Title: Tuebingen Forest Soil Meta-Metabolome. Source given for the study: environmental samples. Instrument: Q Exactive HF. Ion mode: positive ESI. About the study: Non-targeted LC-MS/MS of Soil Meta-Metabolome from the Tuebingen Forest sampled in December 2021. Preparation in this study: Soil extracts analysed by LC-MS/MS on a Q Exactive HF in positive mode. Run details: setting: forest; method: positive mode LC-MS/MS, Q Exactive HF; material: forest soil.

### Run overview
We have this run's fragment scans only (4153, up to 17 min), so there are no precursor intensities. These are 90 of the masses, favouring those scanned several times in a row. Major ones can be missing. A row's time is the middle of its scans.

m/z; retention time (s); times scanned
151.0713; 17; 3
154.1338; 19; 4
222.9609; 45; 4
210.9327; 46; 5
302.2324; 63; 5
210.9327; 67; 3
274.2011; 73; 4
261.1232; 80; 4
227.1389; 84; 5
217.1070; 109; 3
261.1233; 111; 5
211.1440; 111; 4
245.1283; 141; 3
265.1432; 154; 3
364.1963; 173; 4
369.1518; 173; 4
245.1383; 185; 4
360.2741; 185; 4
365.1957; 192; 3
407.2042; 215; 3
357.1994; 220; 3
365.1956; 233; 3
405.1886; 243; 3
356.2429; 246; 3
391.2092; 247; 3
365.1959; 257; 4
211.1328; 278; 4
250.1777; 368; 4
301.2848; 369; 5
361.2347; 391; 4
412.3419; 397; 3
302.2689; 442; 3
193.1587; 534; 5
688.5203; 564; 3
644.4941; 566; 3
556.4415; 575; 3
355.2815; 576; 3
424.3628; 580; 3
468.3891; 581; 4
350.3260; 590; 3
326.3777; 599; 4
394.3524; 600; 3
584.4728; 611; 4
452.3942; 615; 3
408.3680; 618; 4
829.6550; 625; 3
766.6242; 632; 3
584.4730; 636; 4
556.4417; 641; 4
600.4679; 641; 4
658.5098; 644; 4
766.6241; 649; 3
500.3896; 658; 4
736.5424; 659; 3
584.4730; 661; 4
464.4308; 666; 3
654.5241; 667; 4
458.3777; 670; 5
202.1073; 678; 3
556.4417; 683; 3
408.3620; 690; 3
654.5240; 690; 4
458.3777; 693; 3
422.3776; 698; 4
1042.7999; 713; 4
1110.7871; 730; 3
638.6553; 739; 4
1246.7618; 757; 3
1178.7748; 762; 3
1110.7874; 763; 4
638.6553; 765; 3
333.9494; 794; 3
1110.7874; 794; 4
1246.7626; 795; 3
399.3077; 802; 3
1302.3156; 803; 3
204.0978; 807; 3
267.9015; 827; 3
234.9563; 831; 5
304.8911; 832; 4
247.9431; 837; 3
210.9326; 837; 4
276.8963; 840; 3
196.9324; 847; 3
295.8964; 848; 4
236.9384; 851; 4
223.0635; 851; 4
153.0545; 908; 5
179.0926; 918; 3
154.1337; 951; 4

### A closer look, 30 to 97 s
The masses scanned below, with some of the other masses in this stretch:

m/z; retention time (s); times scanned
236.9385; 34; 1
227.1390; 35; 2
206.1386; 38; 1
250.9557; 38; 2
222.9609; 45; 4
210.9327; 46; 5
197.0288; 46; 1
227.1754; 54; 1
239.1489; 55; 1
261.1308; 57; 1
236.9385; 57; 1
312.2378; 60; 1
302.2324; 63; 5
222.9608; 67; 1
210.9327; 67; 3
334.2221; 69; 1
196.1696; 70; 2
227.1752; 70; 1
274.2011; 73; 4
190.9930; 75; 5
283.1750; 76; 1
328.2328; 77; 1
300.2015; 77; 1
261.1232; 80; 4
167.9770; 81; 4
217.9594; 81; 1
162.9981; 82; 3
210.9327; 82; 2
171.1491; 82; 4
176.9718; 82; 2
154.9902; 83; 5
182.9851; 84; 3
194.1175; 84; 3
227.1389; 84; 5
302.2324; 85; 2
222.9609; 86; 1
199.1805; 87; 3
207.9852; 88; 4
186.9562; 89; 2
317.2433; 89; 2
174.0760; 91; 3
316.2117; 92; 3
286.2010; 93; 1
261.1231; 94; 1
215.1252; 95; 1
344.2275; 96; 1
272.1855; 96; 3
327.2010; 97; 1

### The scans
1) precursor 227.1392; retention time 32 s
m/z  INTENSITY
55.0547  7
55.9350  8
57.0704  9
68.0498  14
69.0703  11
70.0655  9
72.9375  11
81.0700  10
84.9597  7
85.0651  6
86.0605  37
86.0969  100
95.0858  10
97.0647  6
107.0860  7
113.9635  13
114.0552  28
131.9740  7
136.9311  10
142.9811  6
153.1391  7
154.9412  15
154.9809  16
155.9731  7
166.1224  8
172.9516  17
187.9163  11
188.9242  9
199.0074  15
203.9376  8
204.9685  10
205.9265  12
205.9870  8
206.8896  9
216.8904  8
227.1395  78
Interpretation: C11H19N2O3+; most likely C11H18N2O3 as [M+H]+. No structure assigned. Likely class: Carboxylic acids and derivatives. A better scan would help confirm this.
Annotated peaks: 55.0547 C4H7+; 57.0704 C4H9+; 68.0498 C4H6N+; 69.0703 C5H9+; 70.0655 C4H8N+; 81.0700 C6H9+; 85.0651 C5H9O+; 86.0605 C4H8NO+; 86.0969 C5H12N+; 95.0858 C7H11+; 97.0647 C6H9O+; 107.0860 C8H11+; 114.0552 C5H8NO2+; 153.1391 C9H17N2+; 166.1224 C10H16NO+; 227.1395 precursor
Ranked candidates for C11H18N2O3 [M+H]+: CC(C)CC1NC(=O)C2C(O)CCN2C1=O (0.10); cyclo(L-Leu-L-4-Hyp), CC(C)CC1NC(=O)C2CC(O)CN2C1=O (0.03); CC(C)CC1N=C(O)C2CCC(O)N2C1=O (0.03); something else (0.84)

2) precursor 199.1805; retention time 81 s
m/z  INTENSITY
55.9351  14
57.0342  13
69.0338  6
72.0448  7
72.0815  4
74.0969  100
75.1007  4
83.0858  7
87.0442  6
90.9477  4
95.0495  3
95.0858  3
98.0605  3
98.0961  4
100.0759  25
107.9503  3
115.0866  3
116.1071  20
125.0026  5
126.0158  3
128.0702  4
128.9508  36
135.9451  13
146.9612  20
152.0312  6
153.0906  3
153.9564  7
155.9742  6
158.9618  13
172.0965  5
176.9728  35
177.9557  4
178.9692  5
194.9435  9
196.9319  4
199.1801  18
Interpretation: C11H23N2O+; most likely C11H22N2O as [M+H]+. No structure assigned. Likely class: Organic carbonic acids and derivatives.
Annotated peaks: 57.0342 C3H5O+; 69.0338 C4H5O+; 72.0448 C3H6NO+; 72.0815 C4H10N+; 74.0969 C4H12N+; 83.0858 C6H11+; 100.0759 C5H10NO+; 116.1071 C6H14NO+; 199.1801 precursor
Ranked candidates for C11H22N2O [M+H]+: 3-cyclohexyl-1,1-diethylurea, CCN(CC)C(=O)NC1CCCCC1 (0.45); something else (0.55)

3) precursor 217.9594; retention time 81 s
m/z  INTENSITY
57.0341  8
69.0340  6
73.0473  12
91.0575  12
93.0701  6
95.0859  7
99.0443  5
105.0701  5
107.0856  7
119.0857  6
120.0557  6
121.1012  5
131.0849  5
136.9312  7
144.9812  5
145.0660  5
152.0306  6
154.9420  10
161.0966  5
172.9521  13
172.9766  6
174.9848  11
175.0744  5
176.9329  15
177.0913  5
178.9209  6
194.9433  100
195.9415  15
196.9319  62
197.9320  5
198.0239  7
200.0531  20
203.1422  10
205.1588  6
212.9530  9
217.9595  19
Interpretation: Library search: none. No confident formula.

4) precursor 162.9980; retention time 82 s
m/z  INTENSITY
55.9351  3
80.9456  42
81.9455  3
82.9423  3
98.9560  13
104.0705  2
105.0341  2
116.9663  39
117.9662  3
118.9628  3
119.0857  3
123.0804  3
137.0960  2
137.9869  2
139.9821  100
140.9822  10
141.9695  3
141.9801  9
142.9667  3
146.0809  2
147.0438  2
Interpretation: Reads as inorganic or metal-containing ion.

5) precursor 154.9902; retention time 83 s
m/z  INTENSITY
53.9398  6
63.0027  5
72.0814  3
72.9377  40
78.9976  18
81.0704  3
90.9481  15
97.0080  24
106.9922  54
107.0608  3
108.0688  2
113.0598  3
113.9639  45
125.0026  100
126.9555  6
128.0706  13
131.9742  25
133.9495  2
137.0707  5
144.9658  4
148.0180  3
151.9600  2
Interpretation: Probably not a sample metabolite as such: iron adduct ion, FeC4H7N2O+.

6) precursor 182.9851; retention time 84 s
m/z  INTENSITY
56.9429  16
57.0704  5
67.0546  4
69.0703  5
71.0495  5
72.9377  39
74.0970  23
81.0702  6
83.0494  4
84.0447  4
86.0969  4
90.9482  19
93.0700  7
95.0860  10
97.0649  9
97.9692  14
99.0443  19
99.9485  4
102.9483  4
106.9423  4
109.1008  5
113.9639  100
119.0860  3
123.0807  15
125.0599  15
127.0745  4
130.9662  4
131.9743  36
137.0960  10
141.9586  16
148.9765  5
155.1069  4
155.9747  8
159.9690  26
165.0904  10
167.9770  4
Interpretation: Probably not a sample metabolite as such: iron adduct ion, FeC5H7N2O2+. A better scan would help confirm this.

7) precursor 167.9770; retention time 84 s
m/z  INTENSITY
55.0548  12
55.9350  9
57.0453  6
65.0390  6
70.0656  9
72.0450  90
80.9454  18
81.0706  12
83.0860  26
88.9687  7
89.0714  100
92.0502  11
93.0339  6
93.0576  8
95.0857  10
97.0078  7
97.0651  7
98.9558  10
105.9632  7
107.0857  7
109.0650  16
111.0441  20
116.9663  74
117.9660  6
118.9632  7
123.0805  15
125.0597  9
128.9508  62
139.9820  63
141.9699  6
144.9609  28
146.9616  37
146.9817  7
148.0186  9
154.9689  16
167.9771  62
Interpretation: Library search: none. No confident formula. Losses from the precursor: CO to 139.9820.

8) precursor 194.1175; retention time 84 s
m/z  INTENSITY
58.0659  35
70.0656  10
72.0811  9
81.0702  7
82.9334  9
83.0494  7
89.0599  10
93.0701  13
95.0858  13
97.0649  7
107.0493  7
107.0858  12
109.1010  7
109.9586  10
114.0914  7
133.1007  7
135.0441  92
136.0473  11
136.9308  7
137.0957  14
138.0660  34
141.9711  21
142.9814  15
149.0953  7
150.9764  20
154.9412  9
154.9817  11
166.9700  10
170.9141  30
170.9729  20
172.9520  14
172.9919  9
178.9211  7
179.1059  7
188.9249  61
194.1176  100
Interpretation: C11H16NO2+; most likely C11H15NO2 as [M+H]+. No structure assigned.

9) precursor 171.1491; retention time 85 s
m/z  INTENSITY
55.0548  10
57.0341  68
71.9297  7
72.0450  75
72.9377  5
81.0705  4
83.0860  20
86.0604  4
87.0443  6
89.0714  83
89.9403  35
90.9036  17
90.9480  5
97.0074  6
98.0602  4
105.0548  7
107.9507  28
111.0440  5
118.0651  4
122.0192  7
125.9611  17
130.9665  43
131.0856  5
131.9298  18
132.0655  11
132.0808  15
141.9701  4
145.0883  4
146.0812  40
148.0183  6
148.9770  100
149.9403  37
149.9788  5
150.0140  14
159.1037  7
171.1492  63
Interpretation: C9H19N2O+; most likely C9H18N2O as [M+H]+. No structure assigned. Some main peaks are unassigned, so the spectrum may be mixed.

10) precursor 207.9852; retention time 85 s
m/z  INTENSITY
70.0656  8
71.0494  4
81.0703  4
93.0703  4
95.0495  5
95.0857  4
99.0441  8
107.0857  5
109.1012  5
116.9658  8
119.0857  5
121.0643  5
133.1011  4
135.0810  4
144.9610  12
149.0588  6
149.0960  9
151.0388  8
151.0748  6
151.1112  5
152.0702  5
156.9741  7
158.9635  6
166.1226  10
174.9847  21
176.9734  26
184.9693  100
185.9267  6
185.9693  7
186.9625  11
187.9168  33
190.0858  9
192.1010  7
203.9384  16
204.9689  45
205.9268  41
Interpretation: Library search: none. No confident formula.

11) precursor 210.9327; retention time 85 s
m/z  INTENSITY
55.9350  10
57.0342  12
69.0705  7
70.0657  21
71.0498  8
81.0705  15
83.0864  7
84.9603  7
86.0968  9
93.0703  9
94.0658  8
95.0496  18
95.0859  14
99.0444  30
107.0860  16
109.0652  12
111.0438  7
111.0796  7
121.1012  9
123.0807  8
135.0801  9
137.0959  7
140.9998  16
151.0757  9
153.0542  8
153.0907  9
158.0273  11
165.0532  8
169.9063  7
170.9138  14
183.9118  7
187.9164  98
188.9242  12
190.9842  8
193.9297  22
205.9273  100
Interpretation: Probably not a sample metabolite as such: iron adduct ion, FeC3H6NO4Cl+.

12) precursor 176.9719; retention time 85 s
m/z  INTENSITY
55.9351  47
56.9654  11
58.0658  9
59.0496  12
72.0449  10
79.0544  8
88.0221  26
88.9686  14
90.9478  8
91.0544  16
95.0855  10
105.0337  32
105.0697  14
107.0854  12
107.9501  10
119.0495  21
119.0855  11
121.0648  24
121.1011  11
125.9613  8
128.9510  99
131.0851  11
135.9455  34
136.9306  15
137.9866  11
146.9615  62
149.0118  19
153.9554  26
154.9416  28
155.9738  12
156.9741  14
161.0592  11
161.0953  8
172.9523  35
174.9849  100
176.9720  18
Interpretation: Probably not a sample metabolite as such: iron adduct ion, FeC4H6N2ONa+.

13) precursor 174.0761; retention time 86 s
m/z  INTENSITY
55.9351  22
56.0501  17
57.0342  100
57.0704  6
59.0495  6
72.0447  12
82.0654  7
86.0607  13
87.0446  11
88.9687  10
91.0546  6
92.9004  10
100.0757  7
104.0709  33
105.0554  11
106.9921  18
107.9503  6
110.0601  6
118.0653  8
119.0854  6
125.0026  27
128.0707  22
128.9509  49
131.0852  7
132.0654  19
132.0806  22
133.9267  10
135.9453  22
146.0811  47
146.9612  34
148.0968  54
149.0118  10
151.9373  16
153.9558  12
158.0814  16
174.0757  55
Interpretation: Ion formula probably C7H12NO4+.

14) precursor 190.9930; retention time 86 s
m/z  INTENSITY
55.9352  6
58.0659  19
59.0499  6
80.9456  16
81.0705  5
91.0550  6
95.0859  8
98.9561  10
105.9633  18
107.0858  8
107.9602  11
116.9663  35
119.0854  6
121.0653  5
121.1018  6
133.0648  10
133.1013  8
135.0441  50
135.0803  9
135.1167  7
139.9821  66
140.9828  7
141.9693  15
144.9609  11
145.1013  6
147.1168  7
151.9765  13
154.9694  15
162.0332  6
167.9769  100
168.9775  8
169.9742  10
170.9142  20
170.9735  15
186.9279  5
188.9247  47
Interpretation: Reads as inorganic or metal-containing ion. A better scan would help confirm this.

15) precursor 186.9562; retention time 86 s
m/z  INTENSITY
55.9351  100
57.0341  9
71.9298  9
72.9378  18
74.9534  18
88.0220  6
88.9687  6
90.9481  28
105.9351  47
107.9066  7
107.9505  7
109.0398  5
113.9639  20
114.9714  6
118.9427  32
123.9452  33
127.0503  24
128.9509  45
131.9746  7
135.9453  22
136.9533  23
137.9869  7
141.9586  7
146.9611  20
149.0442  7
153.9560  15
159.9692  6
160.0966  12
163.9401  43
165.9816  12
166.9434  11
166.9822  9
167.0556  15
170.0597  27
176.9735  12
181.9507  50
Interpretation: Reads as inorganic or metal-containing ion.

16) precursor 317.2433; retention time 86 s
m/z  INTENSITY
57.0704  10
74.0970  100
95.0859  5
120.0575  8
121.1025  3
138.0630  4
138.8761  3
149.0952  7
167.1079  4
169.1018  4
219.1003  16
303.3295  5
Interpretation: Ion formula probably C16H33N2O4+. Another ion of the same compound would help confirm this.
Annotated peaks: 57.0704 C4H9+; 74.0970 C4H12N+; 95.0859 C7H11+; 167.1079 C10H15O2+; 169.1018 C13H13+

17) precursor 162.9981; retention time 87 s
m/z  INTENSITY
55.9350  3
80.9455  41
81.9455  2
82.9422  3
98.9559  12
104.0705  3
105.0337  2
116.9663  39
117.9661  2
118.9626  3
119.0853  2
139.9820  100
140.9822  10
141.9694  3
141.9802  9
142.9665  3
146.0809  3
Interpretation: Reads as inorganic or metal-containing ion.

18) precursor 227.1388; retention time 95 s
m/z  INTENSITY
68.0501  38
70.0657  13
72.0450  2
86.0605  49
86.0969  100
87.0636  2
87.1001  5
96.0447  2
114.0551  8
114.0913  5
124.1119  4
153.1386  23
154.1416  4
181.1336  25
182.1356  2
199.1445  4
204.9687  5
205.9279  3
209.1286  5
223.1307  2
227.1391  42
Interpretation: C11H19N2O3+; most likely C11H18N2O3 as [M+H]+. No structure assigned. Likely class: Carboxylic acids and derivatives.
Annotated peaks: 68.0501 C4H6N+; 70.0657 C4H8N+; 86.0605 C4H8NO+; 86.0969 C5H12N+; 114.0551 C5H8NO2+; 114.0913 C6H12NO+; 153.1386 C9H17N2+; 181.1336 C10H17N2O+; 199.1445 C10H19N2O2+; 209.1286 C11H17N2O2+; 227.1391 precursor
Ranked candidates for C11H18N2O3 [M+H]+: CC(C)CC1NC(=O)C2C(O)CCN2C1=O (0.27); cyclo(L-Leu-L-4-Hyp), CC(C)CC1NC(=O)C2CC(O)CN2C1=O (0.12); cyclo(2-Hydroxy-Pro-Leu), CC(C)CC1NC(=O)C2(O)CCCN2C1=O (0.09); CCC(C)C1NC(=O)C2C(O)CCN2C1=O (0.06); CC(C)CC1N=C(O)C2CCC(O)N2C1=O (0.06); something else (0.40)

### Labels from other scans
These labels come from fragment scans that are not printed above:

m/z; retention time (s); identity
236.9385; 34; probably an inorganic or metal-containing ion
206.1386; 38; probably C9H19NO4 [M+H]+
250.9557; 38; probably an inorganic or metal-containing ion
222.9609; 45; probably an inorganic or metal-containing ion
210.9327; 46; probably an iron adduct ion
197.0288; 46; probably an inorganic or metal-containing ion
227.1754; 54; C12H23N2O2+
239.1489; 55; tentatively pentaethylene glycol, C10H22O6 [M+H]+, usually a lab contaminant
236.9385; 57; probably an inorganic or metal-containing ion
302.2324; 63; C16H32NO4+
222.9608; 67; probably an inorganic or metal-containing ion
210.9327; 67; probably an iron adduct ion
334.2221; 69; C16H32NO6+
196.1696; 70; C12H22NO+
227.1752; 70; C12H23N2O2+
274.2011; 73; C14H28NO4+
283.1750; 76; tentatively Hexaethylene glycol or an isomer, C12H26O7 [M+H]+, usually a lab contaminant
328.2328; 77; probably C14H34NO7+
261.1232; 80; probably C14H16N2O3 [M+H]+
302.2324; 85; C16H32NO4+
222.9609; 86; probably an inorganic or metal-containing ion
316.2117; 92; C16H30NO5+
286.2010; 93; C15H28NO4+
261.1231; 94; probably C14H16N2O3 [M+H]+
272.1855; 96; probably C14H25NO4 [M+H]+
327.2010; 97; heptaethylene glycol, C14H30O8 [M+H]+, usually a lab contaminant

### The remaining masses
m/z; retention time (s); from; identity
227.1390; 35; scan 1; probably C11H18N2O3 [M+H]+
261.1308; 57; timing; probably [M+Na]+ of the molecule that gives 239.1489 (tentatively pentaethylene glycol), usually a lab contaminant
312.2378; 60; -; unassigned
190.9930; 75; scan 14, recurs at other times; probably an inorganic or metal-containing ion (perhaps background, or a peak's tail)
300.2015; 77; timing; probably [M+NH4]+ of the molecule that gives 283.1750 (tentatively Hexaethylene glycol or an isomer), usually a lab contaminant
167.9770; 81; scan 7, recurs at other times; unassigned (perhaps background, or a peak's tail)
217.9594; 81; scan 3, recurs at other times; unassigned (perhaps background, or a peak's tail)
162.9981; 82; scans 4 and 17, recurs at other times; probably an inorganic or metal-containing ion (perhaps background, or a peak's tail)
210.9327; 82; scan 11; probably an iron adduct ion
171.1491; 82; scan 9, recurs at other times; probably C9H18N2O [M+H]+ (the spectrum may be mixed) (perhaps background, or a peak's tail)
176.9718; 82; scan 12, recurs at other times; probably an iron adduct ion (perhaps background, or a peak's tail)
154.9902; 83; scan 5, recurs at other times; probably an iron adduct ion (perhaps background, or a peak's tail)
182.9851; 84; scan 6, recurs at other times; probably an iron adduct ion (perhaps background, or a peak's tail)
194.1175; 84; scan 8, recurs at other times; probably C11H15NO2 [M+H]+ (perhaps background, or a peak's tail)
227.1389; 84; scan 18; probably C11H18N2O3 [M+H]+
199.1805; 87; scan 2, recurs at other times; probably C11H22N2O [M+H]+ (perhaps background, or a peak's tail)
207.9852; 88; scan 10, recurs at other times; unassigned (perhaps background, or a peak's tail)
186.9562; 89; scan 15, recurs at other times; probably an inorganic or metal-containing ion (perhaps background, or a peak's tail)
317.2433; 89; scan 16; tentatively C16H33N2O4+
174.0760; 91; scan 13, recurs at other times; tentatively C7H12NO4+ (perhaps background, or a peak's tail)
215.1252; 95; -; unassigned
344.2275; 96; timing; probably [M+NH4]+ of the molecule that gives 327.2010 (heptaethylene glycol), usually a lab contaminant

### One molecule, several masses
- At 55 s, 2 masses probably come from one molecule, tentatively pentaethylene glycol (C10H22O6), usually a lab contaminant: 239.1489 [M+H]+ and 261.1308 [M+Na]+.
- At 76 s, 2 masses probably come from one molecule, tentatively Hexaethylene glycol or an isomer (C12H26O7), usually a lab contaminant: 283.1750 [M+H]+ and 300.2015 [M+NH4]+.
- At 97 s, 2 masses probably come from one molecule, heptaethylene glycol (C14H30O8), usually a lab contaminant: 327.2010 [M+H]+ and 344.2275 [M+NH4]+.